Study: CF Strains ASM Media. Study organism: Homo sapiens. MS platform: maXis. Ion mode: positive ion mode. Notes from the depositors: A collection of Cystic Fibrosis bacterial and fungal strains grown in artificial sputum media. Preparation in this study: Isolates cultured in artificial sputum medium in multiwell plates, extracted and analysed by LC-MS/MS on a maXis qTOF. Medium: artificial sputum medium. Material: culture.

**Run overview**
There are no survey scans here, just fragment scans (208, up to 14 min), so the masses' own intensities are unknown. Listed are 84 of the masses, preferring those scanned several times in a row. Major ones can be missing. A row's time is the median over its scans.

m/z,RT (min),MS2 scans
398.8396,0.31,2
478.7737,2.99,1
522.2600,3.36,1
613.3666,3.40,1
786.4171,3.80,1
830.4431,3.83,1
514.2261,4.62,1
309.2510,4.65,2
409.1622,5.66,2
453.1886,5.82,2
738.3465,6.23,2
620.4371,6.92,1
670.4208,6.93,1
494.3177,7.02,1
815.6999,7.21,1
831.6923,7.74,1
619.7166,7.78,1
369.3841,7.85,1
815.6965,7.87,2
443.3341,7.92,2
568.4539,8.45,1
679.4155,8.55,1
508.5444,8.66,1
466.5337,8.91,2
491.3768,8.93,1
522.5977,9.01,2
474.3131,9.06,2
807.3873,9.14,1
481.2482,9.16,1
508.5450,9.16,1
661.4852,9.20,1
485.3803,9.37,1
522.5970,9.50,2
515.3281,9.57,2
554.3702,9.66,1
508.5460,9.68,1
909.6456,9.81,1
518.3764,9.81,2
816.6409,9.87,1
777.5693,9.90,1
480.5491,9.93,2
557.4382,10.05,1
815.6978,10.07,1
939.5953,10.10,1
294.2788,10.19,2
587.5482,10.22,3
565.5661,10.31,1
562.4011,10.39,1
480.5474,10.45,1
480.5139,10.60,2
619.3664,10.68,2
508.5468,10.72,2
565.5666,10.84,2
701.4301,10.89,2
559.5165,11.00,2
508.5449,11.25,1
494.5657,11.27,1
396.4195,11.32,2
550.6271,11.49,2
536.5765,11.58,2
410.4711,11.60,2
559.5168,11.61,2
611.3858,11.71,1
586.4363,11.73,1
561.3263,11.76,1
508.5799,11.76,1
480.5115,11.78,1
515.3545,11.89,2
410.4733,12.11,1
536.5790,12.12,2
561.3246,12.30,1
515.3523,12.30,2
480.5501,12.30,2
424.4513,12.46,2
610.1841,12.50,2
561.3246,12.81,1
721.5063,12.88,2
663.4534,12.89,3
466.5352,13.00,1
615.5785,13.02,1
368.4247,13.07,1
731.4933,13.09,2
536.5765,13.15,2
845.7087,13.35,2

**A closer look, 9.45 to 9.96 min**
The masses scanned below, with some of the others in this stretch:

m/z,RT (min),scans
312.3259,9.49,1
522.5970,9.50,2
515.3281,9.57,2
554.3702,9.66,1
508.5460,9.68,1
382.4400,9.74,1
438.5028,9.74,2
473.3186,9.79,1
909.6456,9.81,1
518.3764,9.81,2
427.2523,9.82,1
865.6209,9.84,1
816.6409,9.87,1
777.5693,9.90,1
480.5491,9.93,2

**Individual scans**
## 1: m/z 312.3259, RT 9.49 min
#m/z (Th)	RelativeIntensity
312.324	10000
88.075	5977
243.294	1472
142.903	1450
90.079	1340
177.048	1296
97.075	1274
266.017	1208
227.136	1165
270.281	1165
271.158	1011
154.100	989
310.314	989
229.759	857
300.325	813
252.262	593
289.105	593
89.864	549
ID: Best ion formula, uncertain: C20H42NO+.

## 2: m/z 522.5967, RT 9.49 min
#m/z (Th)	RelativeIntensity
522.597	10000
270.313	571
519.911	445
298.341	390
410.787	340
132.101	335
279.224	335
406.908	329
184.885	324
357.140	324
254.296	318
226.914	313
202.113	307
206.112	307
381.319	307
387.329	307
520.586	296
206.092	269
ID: Best ion formula, uncertain: C36H76N+.

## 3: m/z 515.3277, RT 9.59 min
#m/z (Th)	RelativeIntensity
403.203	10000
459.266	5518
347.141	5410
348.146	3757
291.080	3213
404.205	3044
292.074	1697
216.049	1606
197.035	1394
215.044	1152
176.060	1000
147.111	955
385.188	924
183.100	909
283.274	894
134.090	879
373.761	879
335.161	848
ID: Ion C31H48O4P+, likely [M+H]+ of C31H47O4P; structure open. A better scan would help confirm this.
Annotated peaks: 459.266 C27H40O4P+ (C4H8 lost) | 403.203 C23H32O4P+ (C8H16 lost) | 347.141 C19H24O4P+ (C12H24 lost) | 291.080 C15H16O4P+ | 197.035 C9H10O3P+
Ranked candidates for C31H47O4P [M+H]+: CC(=O)CP(=O)(Oc1ccc(C(C)(C)C)cc1C(C)(C)C)Oc1ccc(C(C)(C)C)cc1C(C)(C)C (in silico) (5%) | CC(C)(C)c1cc2c(c(C(C)(C)C)c1)OP(=O)(O)Oc1c(cc(C(C)(C)C)cc1C(C)(C)C)CCC2 (5%) | none of these (90%)

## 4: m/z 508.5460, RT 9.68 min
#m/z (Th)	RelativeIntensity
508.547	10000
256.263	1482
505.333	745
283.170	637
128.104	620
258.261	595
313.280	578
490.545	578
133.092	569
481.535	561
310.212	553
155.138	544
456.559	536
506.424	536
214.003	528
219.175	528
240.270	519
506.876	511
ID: Best ion formula, uncertain: C34H70NO+.

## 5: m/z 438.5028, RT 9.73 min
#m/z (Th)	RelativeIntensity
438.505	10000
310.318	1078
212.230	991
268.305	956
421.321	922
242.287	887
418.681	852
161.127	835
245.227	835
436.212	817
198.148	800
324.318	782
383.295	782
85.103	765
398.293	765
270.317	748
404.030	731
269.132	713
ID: Best ion formula, uncertain: C30H64N+. A better scan would help confirm this.

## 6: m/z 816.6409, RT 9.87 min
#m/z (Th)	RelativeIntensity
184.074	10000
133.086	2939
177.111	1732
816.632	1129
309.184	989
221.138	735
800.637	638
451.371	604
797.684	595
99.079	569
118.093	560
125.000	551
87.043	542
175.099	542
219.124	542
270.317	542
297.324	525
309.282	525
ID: By mass alone: 87.043 C4H7O2+. Formula: undetermined. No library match.

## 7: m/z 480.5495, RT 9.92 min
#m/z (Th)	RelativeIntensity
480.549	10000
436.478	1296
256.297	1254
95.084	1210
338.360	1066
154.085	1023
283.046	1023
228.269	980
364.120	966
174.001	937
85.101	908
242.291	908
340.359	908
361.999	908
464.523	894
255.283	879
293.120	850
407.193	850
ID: Best ion formula, uncertain: C33H70N+.

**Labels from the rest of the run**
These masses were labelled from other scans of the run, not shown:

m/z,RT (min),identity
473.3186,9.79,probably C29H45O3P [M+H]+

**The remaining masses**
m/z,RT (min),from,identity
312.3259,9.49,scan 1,tentatively C20H42NO+
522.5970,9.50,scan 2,tentatively C36H76N+
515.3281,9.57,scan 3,probably C31H47O4P [M+H]+
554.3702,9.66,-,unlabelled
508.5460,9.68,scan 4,tentatively C34H70NO+
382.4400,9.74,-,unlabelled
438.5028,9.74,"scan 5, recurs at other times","tentatively C30H64N+ (perhaps background, or a peak's tail)"
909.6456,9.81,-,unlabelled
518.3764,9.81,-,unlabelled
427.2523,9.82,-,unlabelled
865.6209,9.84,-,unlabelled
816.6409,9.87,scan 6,unlabelled
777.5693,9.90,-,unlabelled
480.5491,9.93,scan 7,tentatively C33H70N+